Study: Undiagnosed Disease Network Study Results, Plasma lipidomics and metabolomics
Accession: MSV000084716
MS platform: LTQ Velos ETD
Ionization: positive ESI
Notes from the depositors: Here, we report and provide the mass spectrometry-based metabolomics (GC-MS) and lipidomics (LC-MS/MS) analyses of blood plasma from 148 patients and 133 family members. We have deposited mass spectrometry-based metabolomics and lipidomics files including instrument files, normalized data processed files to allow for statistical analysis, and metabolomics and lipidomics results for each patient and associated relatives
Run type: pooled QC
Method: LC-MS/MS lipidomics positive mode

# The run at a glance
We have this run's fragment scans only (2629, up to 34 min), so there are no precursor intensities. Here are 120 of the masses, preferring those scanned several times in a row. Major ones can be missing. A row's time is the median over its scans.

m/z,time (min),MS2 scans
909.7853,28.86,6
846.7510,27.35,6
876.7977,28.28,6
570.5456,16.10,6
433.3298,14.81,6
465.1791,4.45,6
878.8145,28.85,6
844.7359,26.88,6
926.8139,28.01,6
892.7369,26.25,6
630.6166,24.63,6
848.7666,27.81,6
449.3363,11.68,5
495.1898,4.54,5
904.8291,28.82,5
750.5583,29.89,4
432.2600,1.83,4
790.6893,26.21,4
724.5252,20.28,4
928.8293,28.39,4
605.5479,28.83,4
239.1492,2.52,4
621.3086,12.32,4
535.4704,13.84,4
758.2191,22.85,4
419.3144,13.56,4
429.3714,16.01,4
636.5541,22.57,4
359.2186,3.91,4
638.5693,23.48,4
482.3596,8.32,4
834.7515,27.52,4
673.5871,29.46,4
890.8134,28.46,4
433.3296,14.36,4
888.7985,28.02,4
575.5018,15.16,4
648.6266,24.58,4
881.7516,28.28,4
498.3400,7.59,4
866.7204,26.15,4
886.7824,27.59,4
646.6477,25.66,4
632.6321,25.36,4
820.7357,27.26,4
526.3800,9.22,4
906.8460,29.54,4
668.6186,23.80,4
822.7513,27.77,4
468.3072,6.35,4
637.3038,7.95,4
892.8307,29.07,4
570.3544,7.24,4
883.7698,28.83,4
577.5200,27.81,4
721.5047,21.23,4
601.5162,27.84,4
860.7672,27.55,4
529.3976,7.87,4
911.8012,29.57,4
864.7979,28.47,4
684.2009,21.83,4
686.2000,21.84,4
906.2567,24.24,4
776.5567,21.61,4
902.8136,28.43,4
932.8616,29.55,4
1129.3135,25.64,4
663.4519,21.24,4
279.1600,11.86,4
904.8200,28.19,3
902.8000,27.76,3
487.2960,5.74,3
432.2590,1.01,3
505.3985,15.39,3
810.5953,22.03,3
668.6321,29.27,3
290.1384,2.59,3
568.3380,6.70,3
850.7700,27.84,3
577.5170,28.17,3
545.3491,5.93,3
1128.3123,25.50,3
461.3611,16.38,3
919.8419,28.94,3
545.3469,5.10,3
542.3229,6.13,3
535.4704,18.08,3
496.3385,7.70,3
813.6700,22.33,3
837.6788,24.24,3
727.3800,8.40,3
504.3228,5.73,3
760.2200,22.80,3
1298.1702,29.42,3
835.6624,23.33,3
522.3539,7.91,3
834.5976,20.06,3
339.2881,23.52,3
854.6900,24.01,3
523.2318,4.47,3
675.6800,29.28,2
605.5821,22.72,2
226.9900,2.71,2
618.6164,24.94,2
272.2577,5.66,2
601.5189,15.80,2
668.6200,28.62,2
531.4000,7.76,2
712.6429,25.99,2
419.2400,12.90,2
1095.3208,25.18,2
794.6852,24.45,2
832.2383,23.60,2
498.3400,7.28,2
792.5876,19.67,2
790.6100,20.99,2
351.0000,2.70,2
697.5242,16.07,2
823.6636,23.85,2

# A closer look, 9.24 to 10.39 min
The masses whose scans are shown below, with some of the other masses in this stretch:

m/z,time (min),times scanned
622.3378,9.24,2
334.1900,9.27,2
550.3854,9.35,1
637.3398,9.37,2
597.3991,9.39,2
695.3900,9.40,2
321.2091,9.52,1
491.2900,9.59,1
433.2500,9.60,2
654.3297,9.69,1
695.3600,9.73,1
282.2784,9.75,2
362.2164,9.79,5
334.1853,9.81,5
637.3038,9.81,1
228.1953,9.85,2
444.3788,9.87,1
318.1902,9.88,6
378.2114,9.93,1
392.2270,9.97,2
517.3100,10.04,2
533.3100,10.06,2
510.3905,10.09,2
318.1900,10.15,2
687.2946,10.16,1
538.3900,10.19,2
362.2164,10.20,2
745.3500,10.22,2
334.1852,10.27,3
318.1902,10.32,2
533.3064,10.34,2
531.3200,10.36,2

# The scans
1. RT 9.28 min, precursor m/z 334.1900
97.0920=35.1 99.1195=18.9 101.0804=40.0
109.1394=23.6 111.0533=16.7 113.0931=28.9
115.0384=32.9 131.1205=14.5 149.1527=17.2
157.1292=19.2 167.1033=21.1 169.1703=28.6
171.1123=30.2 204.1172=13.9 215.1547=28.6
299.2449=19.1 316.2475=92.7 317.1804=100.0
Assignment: Fragments with one fitting formula: 171.1123 C8H15N2O2+, 115.0384 C5H7O3+.

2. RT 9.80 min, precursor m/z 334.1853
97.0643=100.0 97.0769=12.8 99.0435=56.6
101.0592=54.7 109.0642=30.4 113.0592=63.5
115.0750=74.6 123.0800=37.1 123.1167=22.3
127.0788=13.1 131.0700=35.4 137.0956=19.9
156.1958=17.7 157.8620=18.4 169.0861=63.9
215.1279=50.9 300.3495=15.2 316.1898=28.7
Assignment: C15H28NO7+; most likely C15H24O7 as [M+NH4]+. No structure assigned. A better scan would help confirm this.
Annotated peaks: 97.0643 = C6H9O+; 99.0435 = C5H7O2+; 101.0592 = C5H9O2+; 109.0642 = C7H9O+; 113.0592 = C6H9O2+; 115.0750 = C6H11O2+; 123.0800 = C8H11O+; 123.1167 = C9H15+; 131.0700 = C6H11O3+; 137.0956 = C9H13O+; 169.0861 = C9H13O3+; 215.1279 = C11H19O4+

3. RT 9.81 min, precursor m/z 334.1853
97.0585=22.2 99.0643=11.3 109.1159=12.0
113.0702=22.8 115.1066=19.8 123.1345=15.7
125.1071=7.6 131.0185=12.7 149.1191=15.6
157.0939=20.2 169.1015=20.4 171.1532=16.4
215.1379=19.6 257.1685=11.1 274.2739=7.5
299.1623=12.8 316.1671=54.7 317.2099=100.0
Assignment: Composition C15H28NO7+; not identified further. A better scan would help confirm this. Much of the strong signal is not assigned to this ion.

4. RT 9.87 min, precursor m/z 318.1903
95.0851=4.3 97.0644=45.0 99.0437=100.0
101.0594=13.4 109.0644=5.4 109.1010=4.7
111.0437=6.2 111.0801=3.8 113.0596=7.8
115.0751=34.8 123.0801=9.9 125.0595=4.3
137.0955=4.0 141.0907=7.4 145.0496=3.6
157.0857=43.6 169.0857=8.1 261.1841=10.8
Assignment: C15H28NO6+; most likely C15H24O6 as [M+NH4]+. No structure assigned.
Candidates for C15H24O6 [M+NH4]+, with the chance of each: CC=COC1C(C2COC(C)(C)O2)OC2OC(C)(C)OC21 (11%); something else (89%)
Annotated peaks: 95.0851 = C7H11+; 97.0644 = C6H9O+; 99.0437 = C5H7O2+; 101.0594 = C5H9O2+; 109.0644 = C7H9O+; 109.1010 = C8H13+; 111.0437 = C6H7O2+; 113.0596 = C6H9O2+; 115.0751 = C6H11O2+; 123.0801 = C8H11O+; 125.0595 = C7H9O2+; 137.0955 = C9H13O+; 141.0907 = C8H13O2+; 157.0857 = C8H13O3+; 169.0857 = C9H13O3+

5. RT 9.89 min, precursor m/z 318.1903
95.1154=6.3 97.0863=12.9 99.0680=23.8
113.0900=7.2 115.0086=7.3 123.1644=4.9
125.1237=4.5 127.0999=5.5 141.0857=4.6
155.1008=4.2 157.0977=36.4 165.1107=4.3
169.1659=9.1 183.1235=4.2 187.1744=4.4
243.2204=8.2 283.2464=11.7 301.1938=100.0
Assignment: Composition C15H28NO6+; not identified further. A better scan would help confirm this. Much of the strong signal is not assigned to this ion.

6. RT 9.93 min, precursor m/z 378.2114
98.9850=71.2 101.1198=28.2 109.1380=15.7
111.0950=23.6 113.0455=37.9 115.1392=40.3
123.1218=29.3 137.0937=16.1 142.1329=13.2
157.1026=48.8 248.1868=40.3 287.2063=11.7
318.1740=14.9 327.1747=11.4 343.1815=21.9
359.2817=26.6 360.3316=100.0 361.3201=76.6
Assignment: Fragments with one fitting formula: 142.1329 C7H16N3+.

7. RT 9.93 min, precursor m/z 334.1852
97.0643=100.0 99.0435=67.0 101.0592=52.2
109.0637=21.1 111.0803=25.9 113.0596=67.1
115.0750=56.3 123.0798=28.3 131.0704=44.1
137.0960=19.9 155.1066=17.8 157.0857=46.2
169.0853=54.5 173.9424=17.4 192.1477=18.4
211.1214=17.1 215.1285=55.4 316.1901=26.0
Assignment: C15H28NO7+; most likely C15H24O7 as [M+NH4]+. No structure assigned. A better scan would help confirm this.
Annotated peaks: 97.0643 = C6H9O+; 99.0435 = C5H7O2+; 101.0592 = C5H9O2+; 109.0637 = C7H9O+; 111.0803 = C7H11O+; 113.0596 = C6H9O2+; 115.0750 = C6H11O2+; 123.0798 = C8H11O+; 131.0704 = C6H11O3+; 137.0960 = C9H13O+; 155.1066 = C9H15O2+; 157.0857 = C8H13O3+; 169.0853 = C9H13O3+

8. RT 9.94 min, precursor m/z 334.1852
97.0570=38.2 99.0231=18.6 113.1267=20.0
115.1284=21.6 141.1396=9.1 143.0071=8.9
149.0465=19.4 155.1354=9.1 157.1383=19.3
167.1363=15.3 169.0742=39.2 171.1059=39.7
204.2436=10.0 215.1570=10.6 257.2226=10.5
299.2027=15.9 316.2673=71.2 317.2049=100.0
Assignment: Composition C15H28NO7+; not identified further. A better scan would help confirm this.

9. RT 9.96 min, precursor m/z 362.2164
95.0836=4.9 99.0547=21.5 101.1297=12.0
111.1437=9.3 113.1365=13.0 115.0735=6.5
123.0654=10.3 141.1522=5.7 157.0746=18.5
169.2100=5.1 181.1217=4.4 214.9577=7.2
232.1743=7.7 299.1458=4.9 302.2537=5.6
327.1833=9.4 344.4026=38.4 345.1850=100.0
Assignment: Composition C17H32NO7+; not identified further. A better scan would help confirm this.

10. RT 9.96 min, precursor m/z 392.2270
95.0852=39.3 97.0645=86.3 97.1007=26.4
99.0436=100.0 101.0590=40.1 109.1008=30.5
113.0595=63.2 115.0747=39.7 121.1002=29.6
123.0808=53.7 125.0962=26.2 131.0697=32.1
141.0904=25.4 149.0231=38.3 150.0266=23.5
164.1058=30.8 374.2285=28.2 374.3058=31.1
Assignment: Formula candidates: C18H34NO8+ 0.57. The first would be C18H30O8 as [M+NH4]+. Under C18H34NO8+: assigned ions: 164.1058 C10H14NO+, 149.0231 C8H5O3+, 141.0904 C8H13O2+, 131.0697 C6H11O3+, 125.0962 C8H13O+, 123.0808 C8H11O+, 121.1002 C9H13+, 115.0747 C6H11O2+, 113.0595 C6H9O2+, 109.1008 C8H13+, 101.0590 C5H9O2+, 99.0436 C5H7O2+, 97.1007 C7H13+, 97.0645 C6H9O+, 95.0852 C7H11+.

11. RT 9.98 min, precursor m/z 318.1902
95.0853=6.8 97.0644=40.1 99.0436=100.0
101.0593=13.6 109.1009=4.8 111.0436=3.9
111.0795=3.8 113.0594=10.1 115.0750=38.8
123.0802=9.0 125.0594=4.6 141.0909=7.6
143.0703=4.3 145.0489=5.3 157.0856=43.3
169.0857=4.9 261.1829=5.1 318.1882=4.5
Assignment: C15H28NO6+; most likely C15H24O6 as [M+NH4]+. No structure assigned.
Candidates for C15H24O6 [M+NH4]+, with the chance of each: CC=COC1C(C2COC(C)(C)O2)OC2OC(C)(C)OC21 (11%); something else (89%)
Annotated peaks: 95.0853 = C7H11+; 97.0644 = C6H9O+; 99.0436 = C5H7O2+; 101.0593 = C5H9O2+; 109.1009 = C8H13+; 113.0594 = C6H9O2+; 115.0750 = C6H11O2+; 123.0802 = C8H11O+; 125.0594 = C7H9O2+; 141.0909 = C8H13O2+; 143.0703 = C7H11O3+; 145.0489 = C6H9O4+; 157.0856 = C8H13O3+; 169.0857 = C9H13O3+; 318.1882 = C15H28NO6+ precursor

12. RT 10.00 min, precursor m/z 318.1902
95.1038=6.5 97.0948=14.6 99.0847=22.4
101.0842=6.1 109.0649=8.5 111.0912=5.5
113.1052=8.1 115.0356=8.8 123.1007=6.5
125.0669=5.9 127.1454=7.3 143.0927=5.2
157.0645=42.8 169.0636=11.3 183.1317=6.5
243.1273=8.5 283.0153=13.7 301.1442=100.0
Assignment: Composition C15H28NO6+; not identified further. A better scan would help confirm this. Much of the strong signal is not assigned to this ion.

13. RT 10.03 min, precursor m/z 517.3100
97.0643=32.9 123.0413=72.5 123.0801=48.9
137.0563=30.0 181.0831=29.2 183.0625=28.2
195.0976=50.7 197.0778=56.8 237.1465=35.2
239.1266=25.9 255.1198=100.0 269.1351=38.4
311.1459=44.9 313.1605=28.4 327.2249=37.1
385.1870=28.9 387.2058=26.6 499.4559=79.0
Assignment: Fragments with one fitting formula: 123.0801 C8H11O+, 97.0643 C6H9O+.

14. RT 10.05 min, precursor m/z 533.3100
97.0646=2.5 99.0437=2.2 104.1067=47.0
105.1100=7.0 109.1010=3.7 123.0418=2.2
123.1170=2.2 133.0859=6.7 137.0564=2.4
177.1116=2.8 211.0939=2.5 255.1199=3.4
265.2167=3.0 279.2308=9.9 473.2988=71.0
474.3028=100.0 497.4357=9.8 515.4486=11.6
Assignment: Tentative composition C30H45O8+. A better scan would help confirm this. Much of the strong signal is not assigned to this ion.

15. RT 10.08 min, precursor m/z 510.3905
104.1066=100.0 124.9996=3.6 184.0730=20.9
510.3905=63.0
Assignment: Likely the lipid LPC O-18:0 (C26H56NO6P, [M+H]+).
Annotated peaks: 104.1066 = C5H14NO+; 184.0730 = C5H15NO4P+; 510.3905 = C26H57NO6P+ precursor

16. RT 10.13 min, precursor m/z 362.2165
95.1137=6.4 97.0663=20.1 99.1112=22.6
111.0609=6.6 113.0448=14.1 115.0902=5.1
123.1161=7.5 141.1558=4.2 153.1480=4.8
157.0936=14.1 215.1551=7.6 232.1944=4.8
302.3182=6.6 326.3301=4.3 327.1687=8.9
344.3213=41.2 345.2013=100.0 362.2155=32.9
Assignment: Composition C17H32NO7+; not identified further. A better scan would help confirm this.

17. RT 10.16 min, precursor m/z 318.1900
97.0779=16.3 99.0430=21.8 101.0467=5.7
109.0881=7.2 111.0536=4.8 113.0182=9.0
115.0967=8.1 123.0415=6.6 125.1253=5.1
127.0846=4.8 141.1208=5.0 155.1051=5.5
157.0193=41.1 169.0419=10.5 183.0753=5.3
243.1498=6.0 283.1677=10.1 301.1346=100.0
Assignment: Composition C15H28NO6+; not identified further. A better scan would help confirm this. Much of the strong signal is not assigned to this ion.

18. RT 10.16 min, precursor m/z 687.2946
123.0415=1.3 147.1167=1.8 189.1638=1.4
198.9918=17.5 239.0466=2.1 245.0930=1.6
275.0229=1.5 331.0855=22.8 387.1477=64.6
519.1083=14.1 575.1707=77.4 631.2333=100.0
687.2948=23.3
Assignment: Mass differences fit C4H8 to 631.2333. Formula candidates: C27H53NaO16P+ 0.31.

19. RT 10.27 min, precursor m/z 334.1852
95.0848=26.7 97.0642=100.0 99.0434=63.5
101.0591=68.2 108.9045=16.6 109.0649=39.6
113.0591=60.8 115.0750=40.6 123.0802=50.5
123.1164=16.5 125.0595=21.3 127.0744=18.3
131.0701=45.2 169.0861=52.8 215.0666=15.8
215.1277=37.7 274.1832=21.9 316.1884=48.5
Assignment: C15H28NO7+; most likely C15H24O7 as [M+NH4]+. No structure assigned. A better scan would help confirm this.
Annotated peaks: 95.0848 = C7H11+; 97.0642 = C6H9O+; 99.0434 = C5H7O2+; 101.0591 = C5H9O2+; 109.0649 = C7H9O+; 113.0591 = C6H9O2+; 115.0750 = C6H11O2+; 123.0802 = C8H11O+; 123.1164 = C9H15+; 125.0595 = C7H9O2+; 127.0744 = C7H11O2+; 131.0701 = C6H11O3+; 169.0861 = C9H13O3+; 215.1277 = C11H19O4+

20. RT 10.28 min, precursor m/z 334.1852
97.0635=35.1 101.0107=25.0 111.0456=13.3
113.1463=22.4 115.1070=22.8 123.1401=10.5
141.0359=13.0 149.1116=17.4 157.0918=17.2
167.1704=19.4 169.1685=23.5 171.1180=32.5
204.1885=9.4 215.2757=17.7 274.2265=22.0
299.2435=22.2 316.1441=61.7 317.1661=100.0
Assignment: Composition C15H28NO7+; not identified further. A better scan would help confirm this. Much of the strong signal is not assigned to this ion.

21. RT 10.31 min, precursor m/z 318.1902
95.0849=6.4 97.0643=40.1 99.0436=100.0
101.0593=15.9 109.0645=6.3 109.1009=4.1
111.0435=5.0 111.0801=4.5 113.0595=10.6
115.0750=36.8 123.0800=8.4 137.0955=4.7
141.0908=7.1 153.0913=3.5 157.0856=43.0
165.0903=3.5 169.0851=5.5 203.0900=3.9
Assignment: C15H28NO6+; most likely C15H24O6 as [M+NH4]+. No structure assigned.
Candidates for C15H24O6 [M+NH4]+, with the chance of each: CC=COC1C(C2COC(C)(C)O2)OC2OC(C)(C)OC21 (11%); something else (89%)
Annotated peaks: 95.0849 = C7H11+; 97.0643 = C6H9O+; 99.0436 = C5H7O2+; 101.0593 = C5H9O2+; 109.0645 = C7H9O+; 109.1009 = C8H13+; 111.0435 = C6H7O2+; 111.0801 = C7H11O+; 113.0595 = C6H9O2+; 115.0750 = C6H11O2+; 123.0800 = C8H11O+; 137.0955 = C9H13O+; 141.0908 = C8H13O2+; 157.0856 = C8H13O3+; 169.0851 = C9H13O3+

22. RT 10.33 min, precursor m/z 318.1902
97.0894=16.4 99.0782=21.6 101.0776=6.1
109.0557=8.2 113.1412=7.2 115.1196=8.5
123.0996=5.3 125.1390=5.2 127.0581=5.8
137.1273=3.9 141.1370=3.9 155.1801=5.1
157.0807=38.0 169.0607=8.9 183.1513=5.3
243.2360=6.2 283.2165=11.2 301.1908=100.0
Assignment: Composition C15H28NO6+; not identified further. A better scan would help confirm this.

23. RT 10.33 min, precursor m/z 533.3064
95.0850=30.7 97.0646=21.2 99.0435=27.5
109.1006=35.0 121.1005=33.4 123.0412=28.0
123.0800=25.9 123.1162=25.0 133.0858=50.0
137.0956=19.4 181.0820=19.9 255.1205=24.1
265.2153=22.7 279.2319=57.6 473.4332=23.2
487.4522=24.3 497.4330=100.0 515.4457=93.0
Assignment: Tentative composition C28H46NaO8+. A better scan would help confirm this.
Annotated peaks: 95.0850 = C7H11+; 97.0646 = C6H9O+; 99.0435 = C5H7O2+; 109.1006 = C8H13+; 121.1005 = C9H13+; 123.0412 = C5H8NaO2+; 123.0800 = C8H11O+; 123.1162 = C9H15+; 137.0956 = C9H13O+; 255.1205 = C11H20NaO5+; 265.2153 = C17H29O2+; 279.2319 = C18H31O2+

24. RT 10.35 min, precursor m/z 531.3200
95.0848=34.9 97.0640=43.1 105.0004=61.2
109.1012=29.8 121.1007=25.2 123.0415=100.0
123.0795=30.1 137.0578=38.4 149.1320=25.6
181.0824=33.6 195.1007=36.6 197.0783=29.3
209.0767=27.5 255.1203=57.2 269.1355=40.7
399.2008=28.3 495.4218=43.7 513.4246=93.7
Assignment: Fragments with one fitting formula: 149.1320 C11H17+, 121.1007 C9H13+, 109.1012 C8H13+, 95.0848 C7H11+.

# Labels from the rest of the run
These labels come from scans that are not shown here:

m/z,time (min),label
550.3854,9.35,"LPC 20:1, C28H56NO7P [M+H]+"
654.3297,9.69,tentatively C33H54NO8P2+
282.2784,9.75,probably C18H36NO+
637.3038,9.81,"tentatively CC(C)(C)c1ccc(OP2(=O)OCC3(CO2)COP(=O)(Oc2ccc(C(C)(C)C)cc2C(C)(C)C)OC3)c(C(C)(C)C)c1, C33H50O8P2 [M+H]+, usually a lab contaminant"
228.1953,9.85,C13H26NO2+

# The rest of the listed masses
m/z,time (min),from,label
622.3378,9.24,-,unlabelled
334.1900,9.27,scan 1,unlabelled
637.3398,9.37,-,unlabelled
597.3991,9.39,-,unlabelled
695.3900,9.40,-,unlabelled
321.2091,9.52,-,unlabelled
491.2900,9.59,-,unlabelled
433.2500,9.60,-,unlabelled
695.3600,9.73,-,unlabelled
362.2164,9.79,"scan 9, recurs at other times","probably C17H32NO7+ (perhaps background, or a peak's tail)"
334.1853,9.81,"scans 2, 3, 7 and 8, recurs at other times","probably C15H24O7 [M+NH4]+ (perhaps background, or a peak's tail)"
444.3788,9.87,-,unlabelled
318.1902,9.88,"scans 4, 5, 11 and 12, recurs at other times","probably C15H24O6 [M+NH4]+ (perhaps background, or a peak's tail)"
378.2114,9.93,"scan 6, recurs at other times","unlabelled (perhaps background, or a peak's tail)"
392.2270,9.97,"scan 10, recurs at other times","unlabelled (perhaps background, or a peak's tail)"
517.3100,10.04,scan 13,unlabelled
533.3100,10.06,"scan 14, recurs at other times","tentatively C30H45O8+ (the spectrum may be mixed) (perhaps background, or a peak's tail)"
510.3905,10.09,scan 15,"likely LPC O-18:0, C26H56NO6P [M+H]+"
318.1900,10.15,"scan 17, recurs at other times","probably C15H28NO6+ (the spectrum may be mixed) (perhaps background, or a peak's tail)"
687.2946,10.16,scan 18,unlabelled
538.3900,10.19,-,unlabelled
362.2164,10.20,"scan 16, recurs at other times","probably C17H32NO7+ (perhaps background, or a peak's tail)"
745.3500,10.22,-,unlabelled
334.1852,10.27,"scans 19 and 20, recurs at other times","probably C15H24O7 [M+NH4]+ (perhaps background, or a peak's tail)"
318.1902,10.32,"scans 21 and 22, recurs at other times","probably C15H24O6 [M+NH4]+ (perhaps background, or a peak's tail)"
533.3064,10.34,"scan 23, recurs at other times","tentatively C28H46NaO8+ (perhaps background, or a peak's tail)"
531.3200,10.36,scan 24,unlabelled